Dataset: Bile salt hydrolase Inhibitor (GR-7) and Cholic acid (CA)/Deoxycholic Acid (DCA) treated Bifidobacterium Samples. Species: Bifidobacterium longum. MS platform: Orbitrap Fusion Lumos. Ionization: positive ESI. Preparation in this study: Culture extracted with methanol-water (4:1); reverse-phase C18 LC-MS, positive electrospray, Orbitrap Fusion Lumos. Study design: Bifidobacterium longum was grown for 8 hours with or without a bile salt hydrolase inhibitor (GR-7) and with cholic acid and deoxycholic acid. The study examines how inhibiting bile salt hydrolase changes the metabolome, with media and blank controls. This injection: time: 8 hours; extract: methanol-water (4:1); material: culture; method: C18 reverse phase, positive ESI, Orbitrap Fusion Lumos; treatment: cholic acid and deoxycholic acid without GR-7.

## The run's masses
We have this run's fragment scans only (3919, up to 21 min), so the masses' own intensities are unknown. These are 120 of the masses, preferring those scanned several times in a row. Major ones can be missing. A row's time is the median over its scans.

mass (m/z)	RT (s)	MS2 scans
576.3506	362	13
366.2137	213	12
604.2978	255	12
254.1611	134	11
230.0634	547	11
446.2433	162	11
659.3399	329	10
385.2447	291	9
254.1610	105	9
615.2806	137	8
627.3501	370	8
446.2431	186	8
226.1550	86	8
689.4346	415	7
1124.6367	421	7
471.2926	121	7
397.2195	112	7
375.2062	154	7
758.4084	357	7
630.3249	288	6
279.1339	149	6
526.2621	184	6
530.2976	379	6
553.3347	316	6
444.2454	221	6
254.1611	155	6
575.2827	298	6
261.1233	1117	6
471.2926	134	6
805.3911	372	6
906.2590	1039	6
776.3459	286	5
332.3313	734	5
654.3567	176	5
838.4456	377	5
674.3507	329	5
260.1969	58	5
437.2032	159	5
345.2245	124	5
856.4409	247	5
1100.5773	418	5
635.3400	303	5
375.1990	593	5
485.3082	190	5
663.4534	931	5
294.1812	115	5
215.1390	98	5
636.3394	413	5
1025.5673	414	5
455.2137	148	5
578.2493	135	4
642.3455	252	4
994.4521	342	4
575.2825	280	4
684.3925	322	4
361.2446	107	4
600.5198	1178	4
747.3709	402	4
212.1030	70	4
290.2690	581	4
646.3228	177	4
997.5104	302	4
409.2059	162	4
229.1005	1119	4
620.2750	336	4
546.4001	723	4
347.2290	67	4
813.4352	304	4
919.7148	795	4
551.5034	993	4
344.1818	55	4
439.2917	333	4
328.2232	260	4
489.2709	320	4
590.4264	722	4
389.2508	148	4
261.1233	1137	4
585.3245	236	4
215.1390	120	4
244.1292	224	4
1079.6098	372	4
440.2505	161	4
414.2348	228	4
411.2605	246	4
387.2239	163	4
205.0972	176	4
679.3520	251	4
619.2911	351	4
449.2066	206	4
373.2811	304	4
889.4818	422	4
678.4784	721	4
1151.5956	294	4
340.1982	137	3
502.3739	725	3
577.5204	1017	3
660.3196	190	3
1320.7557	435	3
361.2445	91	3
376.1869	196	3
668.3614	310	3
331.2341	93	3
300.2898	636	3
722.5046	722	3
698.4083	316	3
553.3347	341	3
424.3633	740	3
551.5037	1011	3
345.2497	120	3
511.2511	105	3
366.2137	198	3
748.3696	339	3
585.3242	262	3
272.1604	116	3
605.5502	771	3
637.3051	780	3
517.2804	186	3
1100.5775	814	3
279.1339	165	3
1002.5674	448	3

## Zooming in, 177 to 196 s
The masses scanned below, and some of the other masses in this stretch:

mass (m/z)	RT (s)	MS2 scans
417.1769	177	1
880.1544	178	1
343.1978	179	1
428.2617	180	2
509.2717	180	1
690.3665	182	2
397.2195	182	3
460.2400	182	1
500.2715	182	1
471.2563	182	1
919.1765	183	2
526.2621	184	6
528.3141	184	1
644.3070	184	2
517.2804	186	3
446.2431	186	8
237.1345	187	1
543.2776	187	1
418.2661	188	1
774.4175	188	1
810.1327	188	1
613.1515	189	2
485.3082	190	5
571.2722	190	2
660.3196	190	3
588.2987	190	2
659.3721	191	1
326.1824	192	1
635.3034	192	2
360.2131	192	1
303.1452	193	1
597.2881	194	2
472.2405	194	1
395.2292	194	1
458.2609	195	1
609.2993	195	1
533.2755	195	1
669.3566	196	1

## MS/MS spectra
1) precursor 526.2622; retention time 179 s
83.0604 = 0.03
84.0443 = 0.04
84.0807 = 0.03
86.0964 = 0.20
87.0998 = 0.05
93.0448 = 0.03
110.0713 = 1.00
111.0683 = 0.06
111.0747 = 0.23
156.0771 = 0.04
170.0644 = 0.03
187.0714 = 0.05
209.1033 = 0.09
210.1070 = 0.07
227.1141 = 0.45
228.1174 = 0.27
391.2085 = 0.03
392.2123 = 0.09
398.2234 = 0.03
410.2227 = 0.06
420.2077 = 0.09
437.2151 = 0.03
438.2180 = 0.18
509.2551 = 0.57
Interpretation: [M+H]+ of C22H35N7O8; a weak lead is CC(C)CC(NC(=O)CNC(=O)C(N)CCC(=O)O)C(=O)NC(Cc1cnc[nH]1)C(=O)NC(C)C(=O)O or something close to it. Likely class: Polypeptides.
Assigned peaks: 420.2077 C16H30N5O8+ loss of C6H6N2 | 227.1141 C9H15N4O3+ | 209.1033 C9H13N4O2+ | 187.0714 C7H11N2O4+ | 110.0713 C5H8N3+ | 86.0964 C5H12N+
Structure candidates for C22H35N7O8 [M+H]+, most likely first: CC(C)CC(NC(=O)CNC(=O)C(N)CCC(=O)O)C(=O)NC(Cc1cnc[nH]1)C(=O)NC(C)C(=O)O, p=0.11 | other, p=0.89

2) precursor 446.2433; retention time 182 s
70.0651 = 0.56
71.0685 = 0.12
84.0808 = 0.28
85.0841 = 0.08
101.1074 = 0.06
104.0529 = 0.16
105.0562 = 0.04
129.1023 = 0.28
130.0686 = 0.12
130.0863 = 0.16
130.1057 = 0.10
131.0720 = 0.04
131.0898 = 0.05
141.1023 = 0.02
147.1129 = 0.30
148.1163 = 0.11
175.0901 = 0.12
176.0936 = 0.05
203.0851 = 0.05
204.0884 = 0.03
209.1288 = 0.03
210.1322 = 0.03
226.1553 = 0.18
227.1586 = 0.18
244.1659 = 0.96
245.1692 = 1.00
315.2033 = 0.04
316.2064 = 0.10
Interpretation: Likely formula C19H35N5O5S ([M+H]+, ion C19H36N5O5S+). Likely class: Polypeptides.
Assigned peaks: 315.2033 C14H27N4O4+ loss of C5H9NOS | 244.1659 C11H22N3O3+ | 226.1553 C11H20N3O2+ | 175.0901 C7H15N2OS+ | 147.1129 C6H15N2O2+ | 130.0863 C6H12NO2+ | 130.0686 C6H12NS+ | 129.1023 C6H13N2O+ | 104.0529 C4H10NS+ | 101.1074 C5H13N2+ | 84.0808 C5H10N+ | 70.0651 C4H8N+
Structure candidates for C19H35N5O5S [M+H]+, most likely first: CSCCC(N)C(=O)NC(C)C(=O)N1CCCC1C(=O)NC(CCCCN)C(=O)O (in silico), p=0.11 | other, p=0.89

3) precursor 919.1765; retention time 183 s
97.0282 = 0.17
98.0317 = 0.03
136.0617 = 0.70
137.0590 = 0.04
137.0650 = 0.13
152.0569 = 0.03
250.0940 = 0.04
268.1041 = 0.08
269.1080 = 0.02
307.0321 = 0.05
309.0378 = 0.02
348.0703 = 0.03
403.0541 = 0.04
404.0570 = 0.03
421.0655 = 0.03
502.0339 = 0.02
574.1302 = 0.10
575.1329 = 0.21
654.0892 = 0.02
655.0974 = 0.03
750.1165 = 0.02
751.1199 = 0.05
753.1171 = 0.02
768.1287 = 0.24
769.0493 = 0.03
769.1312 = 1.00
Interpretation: [M+H]+ of C29H36N12O19P2; a weak lead is Nc1nc2c(ncn2C2OC(COP(=O)(O)OC3C(COP(=O)(O)OC4C(CO)OC(n5cnc6c(N)ncnc65)C4O)OC(n4ccc(=O)[nH]c4=O)C3O)C(O)C2O)c(=O)[nH]1 or something close to it. Likely class: Pyrimidine nucleotides.
Assigned peaks: 136.0617 C5H6N5+ | 97.0282 C5H5O2+
Structure candidates for C29H36N12O19P2 [M+H]+, most likely first: Nc1nc2c(ncn2C2OC(COP(=O)(O)OC3C(COP(=O)(O)OC4C(CO)OC(n5cnc6c(N)ncnc65)C4O)OC(n4ccc(=O)[nH]c4=O)C3O)C(O)C2O)c(=O)[nH]1, p=0.21 | other, p=0.79

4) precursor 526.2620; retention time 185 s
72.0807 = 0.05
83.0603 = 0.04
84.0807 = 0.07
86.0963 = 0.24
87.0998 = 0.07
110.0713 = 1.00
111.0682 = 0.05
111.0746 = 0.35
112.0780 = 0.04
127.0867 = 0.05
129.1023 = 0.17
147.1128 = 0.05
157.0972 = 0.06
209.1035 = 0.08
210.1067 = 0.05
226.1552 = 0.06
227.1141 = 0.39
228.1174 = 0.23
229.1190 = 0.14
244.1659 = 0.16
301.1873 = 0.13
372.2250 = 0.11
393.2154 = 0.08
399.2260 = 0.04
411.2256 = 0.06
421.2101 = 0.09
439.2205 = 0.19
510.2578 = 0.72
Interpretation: [M+H]+ of C22H35N7O8; a weak lead is CC(C)CC(NC(=O)CNC(=O)C(N)CCC(=O)O)C(=O)NC(Cc1cnc[nH]1)C(=O)NC(C)C(=O)O or something close to it.
Assigned peaks: 372.2250 C18H32N2O6+• | 301.1873 C13H25N4O4+ | 244.1659 C11H22N3O3+ | 227.1141 C9H15N4O3+ | 226.1552 C11H20N3O2+ | 209.1035 C9H13N4O2+ | 157.0972 C7H13N2O2+ | 147.1128 C6H15N2O2+ | 129.1023 C6H13N2O+ | 127.0867 C6H11N2O+ | 110.0713 C5H8N3+ | 86.0963 C5H12N+ | 84.0807 C5H10N+ | 83.0603 C4H7N2+ | 72.0807 C4H10N+
Structure candidates for C22H35N7O8 [M+H]+, most likely first: CC(C)CC(NC(=O)CNC(=O)C(N)CCC(=O)O)C(=O)NC(Cc1cnc[nH]1)C(=O)NC(C)C(=O)O, p=0.15 | other, p=0.85

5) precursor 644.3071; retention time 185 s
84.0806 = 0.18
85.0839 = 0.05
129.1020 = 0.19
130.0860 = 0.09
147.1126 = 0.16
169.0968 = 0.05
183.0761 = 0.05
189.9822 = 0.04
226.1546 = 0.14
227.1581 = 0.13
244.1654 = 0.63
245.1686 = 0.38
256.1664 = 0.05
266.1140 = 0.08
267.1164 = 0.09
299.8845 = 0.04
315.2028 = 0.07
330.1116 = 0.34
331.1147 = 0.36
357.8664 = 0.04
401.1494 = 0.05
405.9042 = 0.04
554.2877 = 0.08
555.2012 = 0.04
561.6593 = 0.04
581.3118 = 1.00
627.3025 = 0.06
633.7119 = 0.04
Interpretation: Likely formula C27H45N7O9S ([M+H]+, ion C27H46N7O9S+).
Assigned peaks: 401.1494 C16H25N4O6S+ | 315.2028 C14H27N4O4+ | 245.1686 C12H25N2OS+ | 244.1654 C11H22N3O3+ | 227.1581 C12H23N2S+ | 226.1546 C11H20N3O2+ | 183.0761 C8H11N2O3+ | 169.0968 C8H13N2O2+ | 147.1126 C6H15N2O2+ | 130.0860 C6H12NO2+ | 129.1020 C6H13N2O+ | 84.0806 C5H10N+
Structure candidates for C27H45N7O9S [M+H]+, most likely first: CC(NC(=O)C1CCC(=O)N1)C(=O)NC(CCS(C)=O)C(=O)NC(C)C(=O)N1CCCC1C(=O)NC(CCCCN)C(=O)O (in silico), p=0.12 | other, p=0.88

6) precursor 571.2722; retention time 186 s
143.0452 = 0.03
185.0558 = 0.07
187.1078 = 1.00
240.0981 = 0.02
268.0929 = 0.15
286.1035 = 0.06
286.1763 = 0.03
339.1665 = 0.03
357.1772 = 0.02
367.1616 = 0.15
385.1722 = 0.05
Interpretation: Likely formula C24H38N6O10 ([M+H]+, ion C24H39N6O10+).
Assigned peaks: 385.1722 C16H25N4O7+ loss of C8H14N2O3 | 367.1616 C16H23N4O6+ | 286.1035 C11H16N3O6+ | 268.0929 C11H14N3O5+ | 187.1078 C8H15N2O3+ | 185.0558 C7H9N2O4+

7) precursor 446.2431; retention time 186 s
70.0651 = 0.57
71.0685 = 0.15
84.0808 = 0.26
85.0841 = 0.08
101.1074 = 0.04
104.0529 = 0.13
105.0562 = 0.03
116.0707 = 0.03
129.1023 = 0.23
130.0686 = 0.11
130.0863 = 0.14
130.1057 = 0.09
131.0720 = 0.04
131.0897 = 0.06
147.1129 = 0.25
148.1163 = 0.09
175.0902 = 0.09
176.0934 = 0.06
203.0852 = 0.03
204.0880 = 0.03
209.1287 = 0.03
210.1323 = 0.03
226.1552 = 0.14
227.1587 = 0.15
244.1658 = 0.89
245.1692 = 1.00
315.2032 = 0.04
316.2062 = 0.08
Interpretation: Likely formula C19H35N5O5S ([M+H]+, ion C19H36N5O5S+). Likely class: Polypeptides.
Assigned peaks: 244.1658 C11H22N3O3+ | 226.1552 C11H20N3O2+ | 176.0934 C8H10N5+ | 175.0902 C7H15N2OS+ | 147.1129 C6H15N2O2+ | 130.0863 C6H12NO2+ | 130.0686 C6H12NS+ | 129.1023 C6H13N2O+ | 104.0529 C4H10NS+ | 101.1074 C5H13N2+ | 84.0808 C5H10N+ | 70.0651 C4H8N+
Structure candidates for C19H35N5O5S [M+H]+, most likely first: CSCCC(N)C(=O)NC(C)C(=O)N1CCCC1C(=O)NC(CCCCN)C(=O)O (in silico), p=0.23 | other, p=0.77

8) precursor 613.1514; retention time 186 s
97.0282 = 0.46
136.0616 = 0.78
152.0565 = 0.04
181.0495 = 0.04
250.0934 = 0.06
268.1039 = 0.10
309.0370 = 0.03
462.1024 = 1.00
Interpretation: Likely formula C20H25N10O11P ([M+H]+, ion C20H26N10O11P+). Likely class: Purine nucleotides.
Assigned peaks: 268.1039 C10H14N5O4+ | 250.0934 C10H12N5O3+ | 152.0565 C5H6N5O+ | 136.0616 C5H6N5+ | 97.0282 C5H5O2+
Structure candidates for C20H25N10O11P [M+H]+, most likely first: Nc1nc2c(ncn2C2OC(CO)C(OP(=O)(O)OCC3OC(n4cnc5c(N)ncnc54)C(O)C3O)C2O)c(=O)[nH]1, p=0.14 | Nc1nc2c(ncn2C2OC(CO)C(O)C2OP(=O)(O)OCC2OC(n3cnc4c(N)ncnc43)C(O)C2O)c(=O)[nH]1, p=0.10 | Nc1nc2c(ncn2C2OC(COP(=O)(O)OC3C(CO)OC(n4cnc5c(N)ncnc54)C3O)C(O)C2O)c(=O)[nH]1, p=0.08 | other, p=0.68

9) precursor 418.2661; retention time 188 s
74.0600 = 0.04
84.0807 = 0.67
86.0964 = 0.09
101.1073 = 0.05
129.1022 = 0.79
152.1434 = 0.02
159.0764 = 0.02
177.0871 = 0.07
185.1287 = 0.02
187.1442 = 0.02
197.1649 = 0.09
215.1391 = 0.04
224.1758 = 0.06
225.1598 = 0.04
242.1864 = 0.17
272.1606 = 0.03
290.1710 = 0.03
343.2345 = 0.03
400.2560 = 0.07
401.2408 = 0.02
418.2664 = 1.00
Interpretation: Likely formula C18H35N5O6 ([M+H]+, ion C18H36N5O6+). Likely class: Polypeptides.
Assigned peaks: 418.2664 C18H36N5O6+ (precursor) | 400.2560 C18H34N5O5+ loss of H2O | 343.2345 C16H31N4O4+ loss of C2H5NO2 | 242.1864 C12H24N3O2+ loss of C6H12N2O4 | 225.1598 C12H21N2O2+ loss of C6H15N3O4 | 224.1758 C12H22N3O+ loss of C6H14N2O5 | 215.1391 C10H19N2O3+ | 197.1649 C11H21N2O+ | 177.0871 C6H13N2O4+ | 129.1022 C6H13N2O+ | 101.1073 C5H13N2+ | 86.0964 C5H12N+ | 84.0807 C5H10N+ | 74.0600 C3H8NO+

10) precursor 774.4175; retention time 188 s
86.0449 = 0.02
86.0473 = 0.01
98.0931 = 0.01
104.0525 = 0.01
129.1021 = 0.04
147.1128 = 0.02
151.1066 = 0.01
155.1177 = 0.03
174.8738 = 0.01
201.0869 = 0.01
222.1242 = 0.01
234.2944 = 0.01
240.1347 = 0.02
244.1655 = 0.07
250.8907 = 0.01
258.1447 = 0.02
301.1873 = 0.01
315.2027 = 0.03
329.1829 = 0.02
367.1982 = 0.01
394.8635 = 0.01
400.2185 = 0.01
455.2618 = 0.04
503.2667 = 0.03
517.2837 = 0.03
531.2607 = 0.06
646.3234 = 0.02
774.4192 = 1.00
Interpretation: Small ions: 155.1177 C8H15N2O+, 147.1128 C6H15N2O2+, 129.1021 C6H13N2O+. No confident formula. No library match.

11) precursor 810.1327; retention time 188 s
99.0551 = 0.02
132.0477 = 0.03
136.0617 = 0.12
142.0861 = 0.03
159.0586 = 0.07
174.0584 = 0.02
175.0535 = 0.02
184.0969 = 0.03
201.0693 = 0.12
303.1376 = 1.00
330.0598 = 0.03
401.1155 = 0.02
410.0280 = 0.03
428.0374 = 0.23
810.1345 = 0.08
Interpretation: Putatively Acetyl-CoA (C23H38N7O17P3S, [M+H]+): CC(=O)SCCN=C(O)CCN=C(O)C(O)C(C)(C)COP(=O)(O)OP(=O)(O)OCC1OC(n2cnc3c(N)ncnc32)C(O)C1OP(=O)(O)O. (Lipids and lipid-like molecules / Fatty Acyls).
Assigned peaks: 810.1345 C23H39N7O17P3S+ (precursor) | 159.0586 C6H11N2OS+ | 136.0617 C5H6N5+ protonated adenine

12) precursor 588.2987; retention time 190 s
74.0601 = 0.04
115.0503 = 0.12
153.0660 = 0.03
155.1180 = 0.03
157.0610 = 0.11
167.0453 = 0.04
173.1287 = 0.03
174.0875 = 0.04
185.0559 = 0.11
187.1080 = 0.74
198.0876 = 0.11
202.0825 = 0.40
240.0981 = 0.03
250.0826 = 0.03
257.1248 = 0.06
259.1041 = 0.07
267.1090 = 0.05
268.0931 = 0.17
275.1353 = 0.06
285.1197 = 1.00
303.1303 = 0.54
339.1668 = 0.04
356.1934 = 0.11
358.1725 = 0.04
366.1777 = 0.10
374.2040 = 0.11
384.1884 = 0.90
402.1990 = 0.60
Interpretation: Elutes with scan 6, and together they fit one molecule, C24H38N6O10, as [M+H]+ there and [M+NH4]+ here. The ion is then C24H42N7O10+.
Assigned peaks: 384.1884 C16H26N5O6+ | 374.2040 C15H28N5O6+ | 366.1777 C16H24N5O5+ | 358.1725 C14H24N5O6+ | 356.1934 C15H26N5O5+ | 303.1303 C11H19N4O6+ | 285.1197 C11H17N4O5+ | 275.1353 C10H19N4O5+ | 267.1090 C11H15N4O4+ | 259.1041 C9H15N4O5+ | 257.1248 C10H17N4O4+ | 198.0876 C8H12N3O3+ | 187.1080 C8H15N2O3+ | 157.0610 C6H9N2O3+ | 115.0503 C4H7N2O2+ | 74.0601 C3H8NO+

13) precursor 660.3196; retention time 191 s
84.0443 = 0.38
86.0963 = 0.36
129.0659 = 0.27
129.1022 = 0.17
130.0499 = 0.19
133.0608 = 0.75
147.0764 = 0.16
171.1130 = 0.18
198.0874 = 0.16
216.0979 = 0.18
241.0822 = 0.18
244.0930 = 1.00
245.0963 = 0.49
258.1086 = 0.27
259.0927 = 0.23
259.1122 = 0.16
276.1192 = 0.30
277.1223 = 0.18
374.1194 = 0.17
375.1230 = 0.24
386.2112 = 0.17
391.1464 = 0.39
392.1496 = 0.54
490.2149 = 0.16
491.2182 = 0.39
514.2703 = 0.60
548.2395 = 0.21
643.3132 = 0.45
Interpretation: Likely formula C27H45N7O12 ([M+H]+, ion C27H46N7O12+). Likely class: Polypeptides. A better scan would help confirm this.
Assigned peaks: 514.2703 C19H40N5O11+ loss of C8H6N2O | 490.2149 C19H32N5O10+ loss of C8H14N2O2 | 391.1464 C14H23N4O9+ | 374.1194 C14H20N3O9+ | 277.1223 C19H17O2+ | 216.0979 C8H14N3O4+ | 198.0874 C8H12N3O3+ | 171.1130 C8H15N2O2+ | 147.0764 C5H11N2O3+ | 133.0608 C4H9N2O3+ | 130.0499 C5H8NO3+ | 129.1022 C6H13N2O+ | 129.0659 C5H9N2O2+ | 86.0963 C5H12N+ | 84.0443 C4H6NO+

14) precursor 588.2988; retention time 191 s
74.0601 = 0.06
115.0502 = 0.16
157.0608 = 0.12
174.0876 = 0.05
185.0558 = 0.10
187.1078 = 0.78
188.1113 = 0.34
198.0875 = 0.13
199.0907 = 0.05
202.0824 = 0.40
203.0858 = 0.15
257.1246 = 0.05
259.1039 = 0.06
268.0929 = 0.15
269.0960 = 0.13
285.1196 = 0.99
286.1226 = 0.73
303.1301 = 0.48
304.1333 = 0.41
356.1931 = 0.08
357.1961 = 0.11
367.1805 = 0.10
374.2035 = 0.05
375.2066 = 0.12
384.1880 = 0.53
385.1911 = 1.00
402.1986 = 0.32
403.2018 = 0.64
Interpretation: Appears at about the same time as scan 6, and the two masses fit one molecule, C24H38N6O10, as [M+H]+ there and [M+NH4]+ here. The ion is then C24H42N7O10+.
Assigned peaks: 402.1986 C16H28N5O7+ loss of C8H14N2O3 | 384.1880 C16H26N5O6+ | 374.2035 C15H28N5O6+ | 356.1931 C15H26N5O5+ | 304.1333 C20H18NO2+ | 303.1301 C11H19N4O6+ | 286.1226 C20H16NO+ | 285.1196 C11H17N4O5+ | 268.0929 C11H14N3O5+ | 259.1039 C9H15N4O5+ | 257.1246 C10H17N4O4+ | 202.0824 C7H12N3O4+ | 198.0875 C8H12N3O3+ | 187.1078 C8H15N2O3+ | 185.0558 C7H9N2O4+ | 174.0876 C6H12N3O3+ | 157.0608 C6H9N2O3+ | 115.0502 C4H7N2O2+ | 74.0601 C3H8NO+

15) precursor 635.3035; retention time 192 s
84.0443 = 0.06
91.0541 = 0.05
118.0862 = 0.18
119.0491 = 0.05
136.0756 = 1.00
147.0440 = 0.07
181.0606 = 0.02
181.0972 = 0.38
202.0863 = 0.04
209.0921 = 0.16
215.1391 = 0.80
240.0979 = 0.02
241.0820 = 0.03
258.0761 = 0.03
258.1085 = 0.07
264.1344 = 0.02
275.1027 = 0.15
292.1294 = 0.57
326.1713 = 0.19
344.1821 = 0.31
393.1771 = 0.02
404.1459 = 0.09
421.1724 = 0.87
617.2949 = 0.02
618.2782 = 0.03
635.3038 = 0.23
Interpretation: Likely formula C29H42N6O10 ([M+H]+, ion C29H43N6O10+). Likely class: Carboxylic acids and derivatives.
Assigned peaks: 635.3038 C29H43N6O10+ (precursor) | 344.1821 C15H26N3O6+ | 326.1713 C15H24N3O5+ | 292.1294 C14H18N3O4+ | 275.1027 C14H15N2O4+ | 258.1085 C10H16N3O5+ | 215.1391 C10H19N2O3+ | 209.0921 C10H13N2O3+ | 181.0972 C9H13N2O2+ | 147.0440 C9H7O2+ | 136.0756 C8H10NO+ | 119.0491 C8H7O+ | 118.0862 C5H12NO2+ | 91.0541 C7H7+ | 84.0443 C4H6NO+
Structure candidates for C29H42N6O10 [M+H]+, most likely first: CC(C)C(NC(=O)C1CCCN1C(=O)C(CCC(=O)O)NC(=O)C(CCC(N)=O)NC(=O)C(N)Cc1ccc(O)cc1)C(=O)O (in silico), p=0.23 | other, p=0.77

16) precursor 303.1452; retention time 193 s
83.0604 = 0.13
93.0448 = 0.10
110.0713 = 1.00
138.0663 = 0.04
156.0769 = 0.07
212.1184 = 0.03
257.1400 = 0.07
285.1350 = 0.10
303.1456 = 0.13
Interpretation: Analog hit: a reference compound | O=C(Cc1ccccc1)NC(Cc1cnc[nH]1)C(=O)O | [M+H]+ | delta +29.0265 | +CH3N. Ion C15H19N4O3+, neutral C15H18N4O3. The link is tentative.
Assigned peaks: 303.1456 C15H19N4O3+ (precursor) | 285.1350 C15H17N4O2+ loss of H2O | 257.1400 C14H17N4O+ loss of CH2O2 | 156.0769 C6H10N3O2+ loss of C9H9NO | 110.0713 C5H8N3+ loss of C10H11NO3 | 93.0448 C5H5N2+ | 83.0604 C4H7N2+

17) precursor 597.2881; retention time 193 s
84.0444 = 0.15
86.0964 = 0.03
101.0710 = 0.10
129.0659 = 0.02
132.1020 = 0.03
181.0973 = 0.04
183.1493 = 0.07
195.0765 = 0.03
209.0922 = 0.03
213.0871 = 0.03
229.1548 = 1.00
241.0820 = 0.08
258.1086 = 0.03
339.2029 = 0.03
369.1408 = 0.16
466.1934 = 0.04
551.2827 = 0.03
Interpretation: Likely formula C26H40N6O10 ([M+H]+, ion C26H41N6O10+).
Assigned peaks: 369.1408 C15H21N4O7+ | 241.0820 C10H13N2O5+ | 229.1548 C11H21N2O3+ | 183.1493 C10H19N2O+ | 181.0973 C9H13N2O2+ | 101.0710 C4H9N2O+ | 84.0444 C4H6NO+
Structure candidates for C26H40N6O10 [M+H]+, most likely first: CCC(C)C(NC(=O)C1CCCN1C(=O)C(CCC(N)=O)NC(=O)C(CCC(=O)O)NC(=O)C1CCC(=O)N1)C(=O)O (in silico), p=0.11 | CC(C)CC(NC(=O)C1CCCN1C(=O)C(CCC(N)=O)NC(=O)C(CCC(=O)O)NC(=O)C1CCC(=O)N1)C(=O)O (in silico), p=0.03 | other, p=0.86

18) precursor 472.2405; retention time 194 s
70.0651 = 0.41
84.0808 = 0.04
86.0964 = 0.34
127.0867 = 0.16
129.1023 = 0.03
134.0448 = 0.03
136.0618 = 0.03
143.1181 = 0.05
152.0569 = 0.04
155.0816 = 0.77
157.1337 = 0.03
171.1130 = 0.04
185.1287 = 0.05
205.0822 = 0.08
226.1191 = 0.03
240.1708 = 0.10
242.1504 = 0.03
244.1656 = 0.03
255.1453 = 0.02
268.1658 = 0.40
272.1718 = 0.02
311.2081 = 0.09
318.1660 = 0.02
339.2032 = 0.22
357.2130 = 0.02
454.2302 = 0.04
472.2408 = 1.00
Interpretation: Likely formula C20H33N5O8 ([M+H]+, ion C20H34N5O8+). Likely class: Polypeptides.
Assigned peaks: 472.2408 C20H34N5O8+ (precursor) | 454.2302 C20H32N5O7+ loss of H2O | 339.2032 C16H27N4O4+ loss of C4H7NO4 | 311.2081 C15H27N4O3+ loss of C5H7NO5 | 268.1658 C13H22N3O3+ | 244.1656 C11H22N3O3+ | 240.1708 C12H22N3O2+ | 205.0822 C7H13N2O5+ | 185.1287 C9H17N2O2+ | 171.1130 C8H15N2O2+ | 157.1337 C8H17N2O+ | 155.0816 C7H11N2O2+ | 152.0569 C5H6N5O+ | 143.1181 C7H15N2O+ | 136.0618 C5H6N5+ | 129.1023 C6H13N2O+ | 127.0867 C6H11N2O+ | 86.0964 C5H12N+ | 84.0808 C5H10N+ | 70.0651 C4H8N+

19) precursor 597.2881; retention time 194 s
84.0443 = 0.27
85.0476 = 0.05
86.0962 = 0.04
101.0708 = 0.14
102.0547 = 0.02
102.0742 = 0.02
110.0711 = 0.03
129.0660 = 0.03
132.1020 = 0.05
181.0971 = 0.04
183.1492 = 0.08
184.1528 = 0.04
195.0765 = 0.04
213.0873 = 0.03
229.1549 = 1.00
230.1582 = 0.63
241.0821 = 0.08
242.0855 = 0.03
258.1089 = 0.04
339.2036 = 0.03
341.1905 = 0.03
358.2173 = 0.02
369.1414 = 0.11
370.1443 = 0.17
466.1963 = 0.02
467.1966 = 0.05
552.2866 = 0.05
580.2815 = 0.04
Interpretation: Best ion formula, uncertain: C26H41N6O10+.
Assigned peaks: 369.1414 C17H23NO8+• | 229.1549 C11H21N2O3+ | 183.1492 C10H19N2O+ | 132.1020 C6H14NO2+ | 101.0708 C4H9N2O+ | 86.0962 C5H12N+ | 84.0443 C4H6NO+

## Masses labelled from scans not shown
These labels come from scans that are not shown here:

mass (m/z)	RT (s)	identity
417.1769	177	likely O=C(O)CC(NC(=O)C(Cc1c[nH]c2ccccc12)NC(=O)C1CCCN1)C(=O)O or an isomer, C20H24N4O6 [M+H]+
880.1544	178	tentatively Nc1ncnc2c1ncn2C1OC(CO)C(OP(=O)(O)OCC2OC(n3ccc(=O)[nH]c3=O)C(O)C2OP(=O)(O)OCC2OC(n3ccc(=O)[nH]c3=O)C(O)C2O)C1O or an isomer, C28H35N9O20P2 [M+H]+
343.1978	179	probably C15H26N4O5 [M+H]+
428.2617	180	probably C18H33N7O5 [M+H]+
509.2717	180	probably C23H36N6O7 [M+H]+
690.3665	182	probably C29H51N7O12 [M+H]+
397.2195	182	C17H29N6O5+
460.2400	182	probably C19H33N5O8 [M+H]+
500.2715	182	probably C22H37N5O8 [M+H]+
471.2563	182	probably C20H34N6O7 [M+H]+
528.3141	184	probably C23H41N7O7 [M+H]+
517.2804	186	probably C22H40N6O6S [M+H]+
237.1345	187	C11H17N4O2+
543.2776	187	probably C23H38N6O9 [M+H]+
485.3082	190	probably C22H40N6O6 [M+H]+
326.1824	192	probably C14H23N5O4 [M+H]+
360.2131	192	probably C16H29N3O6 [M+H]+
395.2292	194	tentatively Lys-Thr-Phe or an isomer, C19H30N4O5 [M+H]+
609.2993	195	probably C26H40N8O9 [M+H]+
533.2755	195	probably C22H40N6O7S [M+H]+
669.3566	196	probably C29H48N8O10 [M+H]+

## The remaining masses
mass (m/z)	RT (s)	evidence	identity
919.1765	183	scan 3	tentatively Nc1nc2c(ncn2C2OC(COP(=O)(O)OC3C(COP(=O)(O)OC4C(CO)OC(n5cnc6c(N)ncnc65)C4O)OC(n4ccc(=O)[nH]c4=O)C3O)C(O)C2O)c(=O)[nH]1 or an isomer, C29H36N12O19P2 [M+H]+
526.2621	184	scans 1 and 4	tentatively CC(C)CC(NC(=O)CNC(=O)C(N)CCC(=O)O)C(=O)NC(Cc1cnc[nH]1)C(=O)NC(C)C(=O)O or an isomer, C22H35N7O8 [M+H]+
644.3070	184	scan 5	probably C27H45N7O9S [M+H]+
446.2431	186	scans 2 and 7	probably C19H35N5O5S [M+H]+
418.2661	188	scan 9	probably C18H35N5O6 [M+H]+
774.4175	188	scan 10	unknown
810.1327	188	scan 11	putatively Acetyl-CoA, C23H38N7O17P3S [M+H]+
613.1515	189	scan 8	probably C20H25N10O11P [M+H]+
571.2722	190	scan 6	probably C24H38N6O10 [M+H]+
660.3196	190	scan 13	probably C27H45N7O12 [M+H]+
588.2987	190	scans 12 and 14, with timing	probably [M+NH4]+ of the molecule that gives 571.2722 (C24H38N6O10)
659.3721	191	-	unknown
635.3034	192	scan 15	probably C29H42N6O10 [M+H]+
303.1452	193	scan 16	probably C15H18N4O3 [M+H]+
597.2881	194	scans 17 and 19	probably C26H40N6O10 [M+H]+
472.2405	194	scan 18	probably C20H33N5O8 [M+H]+
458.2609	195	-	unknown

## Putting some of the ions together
- At 190 s, 2 masses probably come from one molecule, C24H38N6O10: 571.2722 [M+H]+ and 588.2987 [M+NH4]+.